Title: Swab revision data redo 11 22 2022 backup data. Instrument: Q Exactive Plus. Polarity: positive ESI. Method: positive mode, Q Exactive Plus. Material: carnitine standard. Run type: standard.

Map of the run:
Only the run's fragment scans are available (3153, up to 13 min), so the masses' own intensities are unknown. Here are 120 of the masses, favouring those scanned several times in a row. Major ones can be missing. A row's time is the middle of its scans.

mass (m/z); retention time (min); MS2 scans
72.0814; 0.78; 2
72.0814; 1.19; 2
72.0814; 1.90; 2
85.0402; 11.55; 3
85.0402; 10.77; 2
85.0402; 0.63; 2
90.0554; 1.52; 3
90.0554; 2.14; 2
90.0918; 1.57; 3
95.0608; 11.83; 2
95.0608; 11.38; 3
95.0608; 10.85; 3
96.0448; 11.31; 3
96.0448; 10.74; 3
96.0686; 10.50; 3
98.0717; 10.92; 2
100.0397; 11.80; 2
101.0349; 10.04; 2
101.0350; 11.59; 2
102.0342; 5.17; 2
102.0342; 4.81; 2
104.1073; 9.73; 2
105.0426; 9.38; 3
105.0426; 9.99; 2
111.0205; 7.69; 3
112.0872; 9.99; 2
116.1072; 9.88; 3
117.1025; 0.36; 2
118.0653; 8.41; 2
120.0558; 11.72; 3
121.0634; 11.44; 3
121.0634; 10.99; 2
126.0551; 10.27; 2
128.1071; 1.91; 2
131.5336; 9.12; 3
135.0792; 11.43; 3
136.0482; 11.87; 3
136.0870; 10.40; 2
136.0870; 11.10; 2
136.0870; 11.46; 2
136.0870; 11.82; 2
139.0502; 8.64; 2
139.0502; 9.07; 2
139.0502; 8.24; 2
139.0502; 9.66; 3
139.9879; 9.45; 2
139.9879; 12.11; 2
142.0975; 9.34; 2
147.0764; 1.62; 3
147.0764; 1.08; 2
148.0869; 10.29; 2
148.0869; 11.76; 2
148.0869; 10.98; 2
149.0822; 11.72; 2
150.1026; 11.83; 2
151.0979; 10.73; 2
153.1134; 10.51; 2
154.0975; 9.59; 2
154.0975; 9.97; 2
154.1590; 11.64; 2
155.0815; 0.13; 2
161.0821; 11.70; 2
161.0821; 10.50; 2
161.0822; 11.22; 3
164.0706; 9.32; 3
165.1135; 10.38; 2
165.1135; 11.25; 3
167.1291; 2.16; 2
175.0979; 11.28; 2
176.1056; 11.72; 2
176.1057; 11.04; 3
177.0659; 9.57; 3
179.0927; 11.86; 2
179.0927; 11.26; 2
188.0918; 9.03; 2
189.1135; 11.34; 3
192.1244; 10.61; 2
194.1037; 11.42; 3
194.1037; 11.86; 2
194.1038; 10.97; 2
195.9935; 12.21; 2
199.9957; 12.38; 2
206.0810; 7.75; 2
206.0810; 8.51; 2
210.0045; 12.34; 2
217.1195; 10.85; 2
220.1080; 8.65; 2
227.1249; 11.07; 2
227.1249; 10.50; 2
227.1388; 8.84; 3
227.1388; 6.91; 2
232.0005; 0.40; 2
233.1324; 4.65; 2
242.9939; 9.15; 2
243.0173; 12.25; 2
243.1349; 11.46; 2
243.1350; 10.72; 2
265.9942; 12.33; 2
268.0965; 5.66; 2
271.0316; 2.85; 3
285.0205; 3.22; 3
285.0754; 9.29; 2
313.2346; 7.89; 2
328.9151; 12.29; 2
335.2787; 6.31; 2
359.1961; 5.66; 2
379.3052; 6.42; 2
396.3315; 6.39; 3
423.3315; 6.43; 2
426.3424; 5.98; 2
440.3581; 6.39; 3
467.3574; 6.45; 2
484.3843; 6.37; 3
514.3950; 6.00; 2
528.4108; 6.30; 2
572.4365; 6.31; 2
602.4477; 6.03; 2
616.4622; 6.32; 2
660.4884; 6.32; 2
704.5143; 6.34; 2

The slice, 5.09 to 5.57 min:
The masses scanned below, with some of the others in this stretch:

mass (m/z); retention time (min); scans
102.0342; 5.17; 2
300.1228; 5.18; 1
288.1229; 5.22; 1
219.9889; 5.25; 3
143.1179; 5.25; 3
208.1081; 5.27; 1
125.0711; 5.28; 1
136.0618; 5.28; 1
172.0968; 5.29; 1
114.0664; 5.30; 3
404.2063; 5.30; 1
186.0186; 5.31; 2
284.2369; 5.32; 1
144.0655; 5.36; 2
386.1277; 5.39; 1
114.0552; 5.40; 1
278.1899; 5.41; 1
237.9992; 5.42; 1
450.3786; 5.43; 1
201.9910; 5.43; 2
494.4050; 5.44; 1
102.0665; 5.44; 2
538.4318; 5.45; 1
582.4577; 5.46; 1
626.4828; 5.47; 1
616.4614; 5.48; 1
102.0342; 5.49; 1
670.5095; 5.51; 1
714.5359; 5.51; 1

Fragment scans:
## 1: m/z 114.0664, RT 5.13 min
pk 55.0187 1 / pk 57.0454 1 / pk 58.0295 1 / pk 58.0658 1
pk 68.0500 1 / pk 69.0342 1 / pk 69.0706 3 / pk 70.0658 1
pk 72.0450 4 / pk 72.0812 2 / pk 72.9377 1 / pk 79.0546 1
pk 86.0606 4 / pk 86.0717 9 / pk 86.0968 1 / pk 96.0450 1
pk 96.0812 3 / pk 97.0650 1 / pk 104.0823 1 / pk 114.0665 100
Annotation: Composition C4H8N3O+; not identified further. Estimated probability 0.99.
Peak formulas, by exact mass:
114.0665 C4H8N3O+ (precursor)
86.0717 C3H8N3+ (loss of CO)
72.0450 C3H6NO+ (loss of CH2N2)
58.0658 C3H8N+ (loss of CN2O)
58.0295 C2H4NO+ (loss of C2H4N2)
57.0454 C2H5N2+ (loss of C2H3NO)
55.0187 C3H3O+ (loss of CH5N3)
Ranked candidates for C4H9N3O2 [M+H-H2O]+:
Creatine, CN(CC(=O)O)C(=N)N (0.20)
not listed (0.80)

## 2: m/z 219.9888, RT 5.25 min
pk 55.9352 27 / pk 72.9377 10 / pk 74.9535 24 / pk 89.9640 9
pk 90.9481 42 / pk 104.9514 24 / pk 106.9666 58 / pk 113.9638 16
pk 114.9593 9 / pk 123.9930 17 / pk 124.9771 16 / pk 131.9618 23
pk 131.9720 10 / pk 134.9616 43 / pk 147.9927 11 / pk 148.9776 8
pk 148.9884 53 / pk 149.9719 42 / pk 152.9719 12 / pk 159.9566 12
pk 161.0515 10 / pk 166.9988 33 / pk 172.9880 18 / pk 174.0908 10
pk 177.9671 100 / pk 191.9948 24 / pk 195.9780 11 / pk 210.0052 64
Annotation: Reads as inorganic or metal-containing ion. Estimated probability 0.80.

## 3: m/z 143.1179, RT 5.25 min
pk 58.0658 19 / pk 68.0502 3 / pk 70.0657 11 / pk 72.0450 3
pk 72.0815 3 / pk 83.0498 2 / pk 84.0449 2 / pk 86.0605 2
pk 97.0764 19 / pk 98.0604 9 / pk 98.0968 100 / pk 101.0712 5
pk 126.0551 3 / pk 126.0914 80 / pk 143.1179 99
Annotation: Composition C7H15N2O+; not identified further. Estimated probability 1.00.
Peak formulas, by exact mass:
143.1179 C7H15N2O+ (precursor)
126.0914 C7H12NO+ (loss of NH3)
101.0712 C4H9N2O+ (loss of C3H6)
98.0968 C6H12N+ (loss of CH3NO)
98.0604 C5H8NO+ (loss of C2H7N)
97.0764 C5H9N2+ (loss of C2H6O)
70.0657 C4H8N+ (loss of C3H7NO)
58.0658 C3H8N+ (loss of C4H7NO)

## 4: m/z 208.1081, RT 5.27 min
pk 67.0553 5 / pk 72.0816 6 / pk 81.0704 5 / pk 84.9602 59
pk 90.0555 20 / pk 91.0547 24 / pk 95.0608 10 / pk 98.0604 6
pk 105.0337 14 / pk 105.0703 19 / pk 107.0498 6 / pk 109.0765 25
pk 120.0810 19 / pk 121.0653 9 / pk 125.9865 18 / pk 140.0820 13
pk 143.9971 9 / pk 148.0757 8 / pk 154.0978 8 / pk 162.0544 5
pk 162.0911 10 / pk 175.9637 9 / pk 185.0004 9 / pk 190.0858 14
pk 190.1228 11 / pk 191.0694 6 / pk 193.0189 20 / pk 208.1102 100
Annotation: By mass alone: 154.0978 C7H12N3O+, 140.0820 C6H10N3O+, 121.0653 C8H9O+, 120.0810 C8H10N+, 109.0765 C6H9N2+, 107.0498 C7H7O+, 105.0703 C8H9+, 98.0604 C5H8NO+, 95.0608 C5H7N2+, 91.0547 C7H7+, 90.0555 C3H8NO2+, 81.0704 C6H9+, 72.0816 C4H10N+. No confident formula. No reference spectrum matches.

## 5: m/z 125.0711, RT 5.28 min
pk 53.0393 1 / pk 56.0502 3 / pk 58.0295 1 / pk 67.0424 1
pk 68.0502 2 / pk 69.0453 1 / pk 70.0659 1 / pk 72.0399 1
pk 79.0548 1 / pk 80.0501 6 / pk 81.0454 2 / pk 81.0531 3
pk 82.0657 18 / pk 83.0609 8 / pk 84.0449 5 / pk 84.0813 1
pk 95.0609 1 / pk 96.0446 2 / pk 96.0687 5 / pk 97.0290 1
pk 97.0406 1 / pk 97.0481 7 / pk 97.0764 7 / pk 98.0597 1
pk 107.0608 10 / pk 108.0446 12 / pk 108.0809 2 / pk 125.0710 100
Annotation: Composition C6H9N2O+; not identified further. Estimated probability 1.00.
Peak formulas, by exact mass:
125.0710 C6H9N2O+ (precursor)
108.0446 C6H6NO+ (loss of NH3)
107.0608 C6H7N2+ (loss of H2O)
98.0597 C5H8NO+ (loss of HCN)
97.0764 C5H9N2+ (loss of CO)
97.0406 C4H5N2O+ (loss of C2H4)
96.0446 C5H6NO+ (loss of CH3N)
95.0609 C5H7N2+ (loss of CH2O)
84.0449 C4H6NO+ (loss of C2H3N)
83.0609 C4H7N2+ (loss of C2H2O)
82.0657 C5H8N+ (loss of HNCO)
81.0454 C4H5N2+ (loss of C2H4O)
80.0501 C5H6N+ (loss of CH3NO)
70.0659 C4H8N+ (loss of C2HNO)
69.0453 C3H5N2+ (loss of C3H4O)
68.0502 C4H6N+ (loss of C2H3NO)
58.0295 C2H4NO+ (loss of C4H5N)
56.0502 C3H6N+ (loss of C3H3NO)
53.0393 C4H5+ (loss of C2H4N2O)

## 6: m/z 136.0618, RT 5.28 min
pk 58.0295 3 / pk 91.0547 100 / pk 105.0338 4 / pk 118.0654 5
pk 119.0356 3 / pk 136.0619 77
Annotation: Composition C5H6N5+; not identified further.

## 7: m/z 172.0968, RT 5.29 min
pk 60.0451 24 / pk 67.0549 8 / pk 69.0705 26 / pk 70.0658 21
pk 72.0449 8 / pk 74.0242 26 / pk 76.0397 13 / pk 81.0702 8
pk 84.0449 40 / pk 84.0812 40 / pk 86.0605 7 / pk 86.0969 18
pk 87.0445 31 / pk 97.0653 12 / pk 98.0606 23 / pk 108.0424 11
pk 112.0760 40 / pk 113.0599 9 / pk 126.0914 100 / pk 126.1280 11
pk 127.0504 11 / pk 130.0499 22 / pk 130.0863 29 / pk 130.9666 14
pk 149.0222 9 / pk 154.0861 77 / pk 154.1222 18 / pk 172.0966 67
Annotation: Likely formula C8H13NO3 ([M+H]+, ion C8H14NO3+). Estimated probability 0.88.
Peak formulas, by exact mass:
172.0966 C8H14NO3+ (precursor)
154.0861 C8H12NO2+ (loss of H2O)
130.0863 C6H12NO2+ (loss of C2H2O)
130.0499 C5H8NO3+ (loss of C3H6)
126.0914 C7H12NO+ (loss of CH2O2)
113.0599 C6H9O2+ (loss of C2H5NO)
112.0760 C6H10NO+ (loss of C2H4O2)
98.0606 C5H8NO+ (loss of C3H6O2)
97.0653 C6H9O+ (loss of C2H5NO2)
87.0445 C4H7O2+ (loss of C4H7NO)
86.0969 C5H12N+ (loss of C3H2O3)
86.0605 C4H8NO+ (loss of C4H6O2)
84.0812 C5H10N+ (loss of C3H4O3)
84.0449 C4H6NO+ (loss of C4H8O2)
81.0702 C6H9+ (loss of C2H5NO3)
76.0397 C2H6NO2+ (loss of C6H8O)
74.0242 C2H4NO2+ (loss of C6H10O)
72.0449 C3H6NO+
70.0658 C4H8N+
69.0705 C5H9+
67.0549 C5H7+
60.0451 C2H6NO+

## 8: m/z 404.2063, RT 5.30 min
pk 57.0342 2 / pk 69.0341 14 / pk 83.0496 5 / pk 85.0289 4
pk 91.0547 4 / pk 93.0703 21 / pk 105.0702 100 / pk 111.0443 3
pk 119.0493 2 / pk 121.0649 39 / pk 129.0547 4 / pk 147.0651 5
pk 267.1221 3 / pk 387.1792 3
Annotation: Likely formula C22H26O6 ([M+NH4]+, ion C22H30NO6+). Estimated probability 0.97.
Peak formulas, by exact mass:
147.0651 C6H11O4+
129.0547 C6H9O3+
121.0649 C8H9O+
105.0702 C8H9+
93.0703 C7H9+
85.0289 C4H5O2+
83.0496 C5H7O+
69.0341 C4H5O+
Ranked candidates for C22H26O6 [M+NH4]+:
Cc1ccc(C2OC3COC(c4ccc(C)cc4)OC3C(C(O)CO)O2)cc1 (0.47)
Cc1ccc(C2OCC(C(O)C(O)C3COC(c4ccc(C)cc4)O3)O2)cc1 (0.09)
Cc1ccccc1C1OC2COC(c3ccccc3C)OC2C(C(O)CO)O1 (0.04)
Cc1ccc(C2OCC(C3OC(c4ccc(C)cc4)OC3C(O)CO)O2)cc1 (0.03)
not listed (0.37)

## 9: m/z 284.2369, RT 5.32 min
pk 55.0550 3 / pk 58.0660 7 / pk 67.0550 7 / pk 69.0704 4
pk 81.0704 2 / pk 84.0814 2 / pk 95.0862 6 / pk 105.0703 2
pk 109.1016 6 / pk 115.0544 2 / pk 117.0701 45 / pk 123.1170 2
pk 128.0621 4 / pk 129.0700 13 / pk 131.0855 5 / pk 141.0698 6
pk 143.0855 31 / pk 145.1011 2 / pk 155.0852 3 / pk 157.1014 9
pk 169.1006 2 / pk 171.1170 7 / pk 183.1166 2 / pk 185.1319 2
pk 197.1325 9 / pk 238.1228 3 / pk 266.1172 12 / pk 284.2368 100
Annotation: Likely formula C20H29N ([M+H]+, ion C20H30N+). Estimated probability 0.88.
Peak formulas, by exact mass:
284.2368 C20H30N+ (precursor)
197.1325 C15H17+ (loss of C5H13N)
185.1319 C14H17+ (loss of C6H13N)
183.1166 C14H15+
171.1170 C13H15+
157.1014 C12H13+
155.0852 C12H11+
145.1011 C11H13+
143.0855 C11H11+
141.0698 C11H9+
131.0855 C10H11+
129.0700 C10H9+
123.1170 C9H15+
117.0701 C9H9+
115.0544 C9H7+
109.1016 C8H13+
95.0862 C7H11+
81.0704 C6H9+
69.0704 C5H9+
67.0550 C5H7+
58.0660 C3H8N+
55.0550 C4H7+
Ranked candidates for C20H29N [M+H]+:
CN(C)CCC=C1c2ccccc2CCC2CCCCC12 (0.28)
not listed (0.72)

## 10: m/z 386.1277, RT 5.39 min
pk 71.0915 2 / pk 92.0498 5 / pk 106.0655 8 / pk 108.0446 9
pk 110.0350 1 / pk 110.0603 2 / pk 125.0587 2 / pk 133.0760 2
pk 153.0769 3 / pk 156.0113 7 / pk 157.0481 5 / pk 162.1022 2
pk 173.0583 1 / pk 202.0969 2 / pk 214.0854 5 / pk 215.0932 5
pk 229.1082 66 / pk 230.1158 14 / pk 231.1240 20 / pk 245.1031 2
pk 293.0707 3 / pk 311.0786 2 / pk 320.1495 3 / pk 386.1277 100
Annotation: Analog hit: Sulfapyrazole | Cc1cc(NS(=O)(=O)c2ccc(N)cc2)n(-c2ccccc2)n1 | [M+H]+ | delta +57.0215 | +C2H3NO. Likely C18H19N5O3S, observed as [M+H]+. The formula is firmer than the structure.
Peak formulas, by exact mass:
386.1277 C18H20N5O3S+ (precursor)
293.0707 C12H13N4O3S+ (loss of C6H7N)
231.1240 C12H15N4O+
230.1158 C12H14N4O+•
229.1082 C12H13N4O+
215.0932 C11H11N4O+
202.0969 C11H12N3O+
156.0113 C6H6NO2S+
133.0760 C8H9N2+
110.0603 C6H8NO+
108.0446 C6H6NO+
106.0655 C7H8N+
92.0498 C6H6N+

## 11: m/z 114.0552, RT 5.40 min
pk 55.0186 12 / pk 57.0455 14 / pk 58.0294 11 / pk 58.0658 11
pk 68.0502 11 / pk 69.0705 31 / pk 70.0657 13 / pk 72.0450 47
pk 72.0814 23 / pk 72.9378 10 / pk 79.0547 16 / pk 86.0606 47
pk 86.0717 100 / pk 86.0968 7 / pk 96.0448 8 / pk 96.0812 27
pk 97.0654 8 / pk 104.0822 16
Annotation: Likely formula C5H7NO2 ([M+H]+, ion C5H8NO2+).

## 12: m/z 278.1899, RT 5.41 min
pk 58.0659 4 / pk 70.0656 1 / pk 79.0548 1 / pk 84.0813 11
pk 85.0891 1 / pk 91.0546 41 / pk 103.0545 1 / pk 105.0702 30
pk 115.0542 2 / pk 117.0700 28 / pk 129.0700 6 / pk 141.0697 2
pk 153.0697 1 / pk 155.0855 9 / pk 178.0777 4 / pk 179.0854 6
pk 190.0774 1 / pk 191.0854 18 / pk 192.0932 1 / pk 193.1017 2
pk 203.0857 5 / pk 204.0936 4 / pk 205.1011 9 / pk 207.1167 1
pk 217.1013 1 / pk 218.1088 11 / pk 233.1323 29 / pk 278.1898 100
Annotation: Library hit: Amitriptyline; C20H23N; [M+H]+; CN(C)CCC=C1c2ccccc2CCc2ccccc21.
Peak formulas, by exact mass:
278.1898 C20H24N+ (precursor)
233.1323 C18H17+ (loss of C2H7N)
218.1088 C17H14+•
207.1167 C16H15+ (*C=C1c2ccccc2CCc2ccccc21)
205.1011 C16H13+ (*C=C1c2ccccc2CCc2ccccc21)
204.0936 C16H12+•
193.1017 C15H13+ (loss of C5H11N)
191.0854 C15H11+ (loss of C5H13N)
179.0854 C14H11+ (loss of C6H13N)
178.0777 C14H10+•
155.0855 C12H11+
141.0697 C11H9+
129.0700 C10H9+
117.0700 C9H9+
115.0542 C9H7+
105.0702 C8H9+
103.0545 C8H7+
91.0546 C7H7+ benzyl/tropylium
84.0813 C5H10N+
58.0659 C3H8N+ dimethyliminium

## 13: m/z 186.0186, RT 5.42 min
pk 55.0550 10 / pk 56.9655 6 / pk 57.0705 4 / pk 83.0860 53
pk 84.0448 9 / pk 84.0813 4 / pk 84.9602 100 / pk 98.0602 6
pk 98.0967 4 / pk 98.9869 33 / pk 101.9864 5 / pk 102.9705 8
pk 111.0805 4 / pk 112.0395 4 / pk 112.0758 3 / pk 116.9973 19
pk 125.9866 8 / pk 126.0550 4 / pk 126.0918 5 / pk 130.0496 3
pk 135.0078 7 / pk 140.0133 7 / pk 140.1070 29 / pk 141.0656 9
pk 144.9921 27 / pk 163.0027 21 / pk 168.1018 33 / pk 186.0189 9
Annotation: No confident formula. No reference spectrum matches.

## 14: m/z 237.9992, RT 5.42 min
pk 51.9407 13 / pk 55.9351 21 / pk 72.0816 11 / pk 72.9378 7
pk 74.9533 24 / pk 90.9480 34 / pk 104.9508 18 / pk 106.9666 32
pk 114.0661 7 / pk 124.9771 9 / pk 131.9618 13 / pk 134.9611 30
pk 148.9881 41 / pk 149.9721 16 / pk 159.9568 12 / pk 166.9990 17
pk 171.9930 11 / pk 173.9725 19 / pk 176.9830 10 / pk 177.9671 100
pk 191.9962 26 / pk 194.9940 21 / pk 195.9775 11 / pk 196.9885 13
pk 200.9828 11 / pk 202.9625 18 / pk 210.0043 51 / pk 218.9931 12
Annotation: Reads as inorganic or metal-containing ion. Estimated probability 0.80.

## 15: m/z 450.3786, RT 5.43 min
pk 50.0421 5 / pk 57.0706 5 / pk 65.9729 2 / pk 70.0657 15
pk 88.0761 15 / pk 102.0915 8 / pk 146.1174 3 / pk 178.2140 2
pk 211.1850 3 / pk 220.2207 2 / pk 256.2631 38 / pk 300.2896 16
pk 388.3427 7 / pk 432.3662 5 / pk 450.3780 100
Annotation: Likely formula C24H51NO6 ([M+H]+, ion C24H52NO6+). Estimated probability 0.92.
Peak formulas, by exact mass:
450.3780 C24H52NO6+ (precursor)
388.3427 C22H46NO4+ (loss of C2H6O2)
300.2896 C18H38NO2+
256.2631 C16H34NO+
146.1174 C7H16NO2+
102.0915 C5H12NO+
88.0761 C4H10NO+
70.0657 C4H8N+
57.0706 C4H9+
Ranked candidates for C24H51NO6 [M+H]+:
CCCCCCCCCCCCN(CCOCCOCCO)CCOCCOCCO (0.16)
CCCCCCCCCCCCN(CCOCCO)CCOCCOCCOCCO (in silico) (0.15)
not listed (0.69)

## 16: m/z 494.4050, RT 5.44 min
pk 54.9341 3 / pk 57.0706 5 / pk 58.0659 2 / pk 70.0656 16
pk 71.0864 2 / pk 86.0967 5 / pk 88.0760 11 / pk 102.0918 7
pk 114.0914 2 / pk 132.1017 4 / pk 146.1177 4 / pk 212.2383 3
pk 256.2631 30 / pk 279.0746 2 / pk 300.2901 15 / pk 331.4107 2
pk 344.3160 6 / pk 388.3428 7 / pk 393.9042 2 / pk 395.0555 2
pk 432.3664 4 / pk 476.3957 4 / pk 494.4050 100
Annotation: Likely formula C26H55NO7 ([M+H]+, ion C26H56NO7+). Estimated probability 0.81.
Peak formulas, by exact mass:
494.4050 C26H56NO7+ (precursor)
476.3957 C26H54NO6+ (loss of H2O)
388.3428 C22H46NO4+
344.3160 C20H42NO3+
300.2901 C18H38NO2+
256.2631 C16H34NO+
212.2383 C14H30N+
146.1177 C7H16NO2+
132.1017 C6H14NO2+
114.0914 C6H12NO+
102.0918 C5H12NO+
88.0760 C4H10NO+
86.0967 C5H12N+
71.0864 C5H11+
70.0656 C4H8N+
58.0659 C3H8N+
57.0706 C4H9+
Ranked candidates for C26H55NO7 [M+H]+:
CCCCCCCCCCCCN(CCOCCO)CCOCCOCCOCCOCCO (in silico) (0.09)
CCCCCCCCCCCCN(CCOCCOCCO)CCOCCOCCOCCO (in silico) (0.05)
CCCCCCCCCCCCN(CCO)CCOCCOCCOCCOCCOCCO (in silico) (0.03)
not listed (0.83)

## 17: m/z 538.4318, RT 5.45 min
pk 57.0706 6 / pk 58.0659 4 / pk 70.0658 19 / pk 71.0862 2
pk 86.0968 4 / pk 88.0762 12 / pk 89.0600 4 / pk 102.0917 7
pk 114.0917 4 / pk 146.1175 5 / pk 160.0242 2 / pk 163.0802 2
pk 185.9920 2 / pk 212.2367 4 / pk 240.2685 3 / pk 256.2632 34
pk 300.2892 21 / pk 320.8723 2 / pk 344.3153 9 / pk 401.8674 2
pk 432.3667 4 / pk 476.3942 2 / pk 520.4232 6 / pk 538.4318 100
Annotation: Tentative composition C28H60NO8+. Estimated probability 0.69.
Peak formulas, by exact mass:
538.4318 C28H60NO8+ (precursor)
520.4232 C28H58NO7+ (loss of H2O)
476.3942 C26H54NO6+ (loss of C2H6O2)
344.3153 C20H42NO3+
300.2892 C18H38NO2+
256.2632 C16H34NO+
240.2685 C16H34N+
212.2367 C14H30N+
160.0242 C5H6NO5+
146.1175 C7H16NO2+
114.0917 C6H12NO+
102.0917 C5H12NO+
88.0762 C4H10NO+
86.0968 C5H12N+
71.0862 C5H11+
70.0658 C4H8N+
58.0659 C3H8N+
57.0706 C4H9+
Ranked candidates for C28H59NO8 [M+H]+:
CCCCCCCCCCCCN(CCOCCOCCOCCO)CCOCCOCCOCCO (0.20)
CCCCCCCCCCCCN(CCOCCO)CCOCCOCCOCCOCCOCCO (in silico) (0.06)
not listed (0.74)

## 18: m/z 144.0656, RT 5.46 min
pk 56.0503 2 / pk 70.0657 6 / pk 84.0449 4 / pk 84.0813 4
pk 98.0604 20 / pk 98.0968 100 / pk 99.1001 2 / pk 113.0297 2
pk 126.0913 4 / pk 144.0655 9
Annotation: Likely formula C6H9NO3 ([M+H]+, ion C6H10NO3+). Some main peaks are unassigned, so the spectrum may be mixed.

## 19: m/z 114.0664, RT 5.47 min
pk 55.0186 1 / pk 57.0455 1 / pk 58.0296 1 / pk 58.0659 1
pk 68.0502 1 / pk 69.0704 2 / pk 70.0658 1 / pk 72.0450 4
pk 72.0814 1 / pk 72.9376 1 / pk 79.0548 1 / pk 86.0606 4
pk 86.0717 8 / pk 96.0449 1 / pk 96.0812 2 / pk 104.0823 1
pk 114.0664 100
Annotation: [M+H]+ of C4H7N3O; a weak lead is Creatinine, CN1CC(=O)NC1=N or something close to it. Estimated probability 0.51.
Peak formulas, by exact mass:
114.0664 C4H8N3O+ (precursor)
86.0717 C3H8N3+ (loss of CO)
72.0450 C3H6NO+ (loss of CH2N2)
58.0659 C3H8N+ (loss of CN2O)
58.0296 C2H4NO+ (loss of C2H4N2)
57.0455 C2H5N2+ (loss of C2H3NO)
55.0186 C3H3O+ (loss of CH5N3)
Ranked candidates:
Creatinine, CN1CC(=O)NC1=N as [M+H]+ (0.25)
Creatine, CN(CC(=O)O)C(=N)N as [M+H-H2O]+ (0.07)
not listed (0.68)

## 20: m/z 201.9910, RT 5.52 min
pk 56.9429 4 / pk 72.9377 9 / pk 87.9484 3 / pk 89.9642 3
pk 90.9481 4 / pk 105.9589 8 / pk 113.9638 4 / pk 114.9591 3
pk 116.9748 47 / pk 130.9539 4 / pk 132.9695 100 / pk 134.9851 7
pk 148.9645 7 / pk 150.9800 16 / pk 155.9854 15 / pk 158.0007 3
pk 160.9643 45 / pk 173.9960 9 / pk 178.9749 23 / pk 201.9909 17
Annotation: Reads as inorganic or metal-containing ion. Estimated probability 0.80.

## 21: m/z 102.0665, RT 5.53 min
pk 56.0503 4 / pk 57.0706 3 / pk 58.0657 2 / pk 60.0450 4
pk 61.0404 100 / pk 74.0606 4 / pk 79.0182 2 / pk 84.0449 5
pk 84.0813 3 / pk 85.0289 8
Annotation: Tentative composition C3H8N3O+. Estimated probability 0.84.
Peak formulas, by exact mass:
60.0450 C2H6NO+ (loss of CH2N2)

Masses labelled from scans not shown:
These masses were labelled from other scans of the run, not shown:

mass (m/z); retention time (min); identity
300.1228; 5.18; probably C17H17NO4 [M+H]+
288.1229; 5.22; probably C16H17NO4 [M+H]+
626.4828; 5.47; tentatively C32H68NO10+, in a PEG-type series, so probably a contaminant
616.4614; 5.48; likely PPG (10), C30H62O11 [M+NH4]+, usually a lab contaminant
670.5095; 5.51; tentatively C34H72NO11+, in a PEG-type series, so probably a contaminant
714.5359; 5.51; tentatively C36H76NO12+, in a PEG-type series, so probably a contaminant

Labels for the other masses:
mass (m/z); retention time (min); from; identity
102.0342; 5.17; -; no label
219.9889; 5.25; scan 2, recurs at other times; probably an inorganic or metal-containing ion (perhaps background, or a peak's tail)
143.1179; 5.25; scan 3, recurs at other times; C7H15N2O+ (perhaps background, or a peak's tail)
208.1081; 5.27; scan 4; no label
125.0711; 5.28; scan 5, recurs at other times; C6H9N2O+ (perhaps background, or a peak's tail)
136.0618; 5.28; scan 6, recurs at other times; probably C5H6N5+ (perhaps background, or a peak's tail)
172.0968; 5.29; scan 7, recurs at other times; probably C8H13NO3 [M+H]+ (perhaps background, or a peak's tail)
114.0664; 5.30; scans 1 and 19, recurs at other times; tentatively Creatinine or an isomer, C4H7N3O [M+H]+ (perhaps background, or a peak's tail)
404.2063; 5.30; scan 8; probably C22H26O6 [M+NH4]+
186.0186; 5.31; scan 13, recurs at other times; no label (perhaps background, or a peak's tail)
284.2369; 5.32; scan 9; probably C20H29N [M+H]+
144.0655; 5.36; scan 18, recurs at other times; probably C6H9NO3 [M+H]+ (the spectrum may be mixed) (perhaps background, or a peak's tail)
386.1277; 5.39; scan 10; probably C18H19N5O3S [M+H]+
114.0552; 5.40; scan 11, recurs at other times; probably C5H7NO2 [M+H]+ (perhaps background, or a peak's tail)
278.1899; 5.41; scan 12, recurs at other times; putatively Amitriptyline, C20H23N [M+H]+ (perhaps background, or a peak's tail)
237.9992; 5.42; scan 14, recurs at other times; probably an inorganic or metal-containing ion (perhaps background, or a peak's tail)
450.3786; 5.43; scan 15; probably C24H51NO6 [M+H]+, in a PEG-type series, so probably a contaminant
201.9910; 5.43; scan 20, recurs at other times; probably an inorganic or metal-containing ion (perhaps background, or a peak's tail)
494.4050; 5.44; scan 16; probably C26H55NO7 [M+H]+, in a PEG-type series, so probably a contaminant
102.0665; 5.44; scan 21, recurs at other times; tentatively C3H8N3O+ (perhaps background, or a peak's tail)
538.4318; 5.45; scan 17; tentatively C28H60NO8+, in a PEG-type series, so probably a contaminant
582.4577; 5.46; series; probably an ethoxylated polymer, one of a series with steps of C2H4O
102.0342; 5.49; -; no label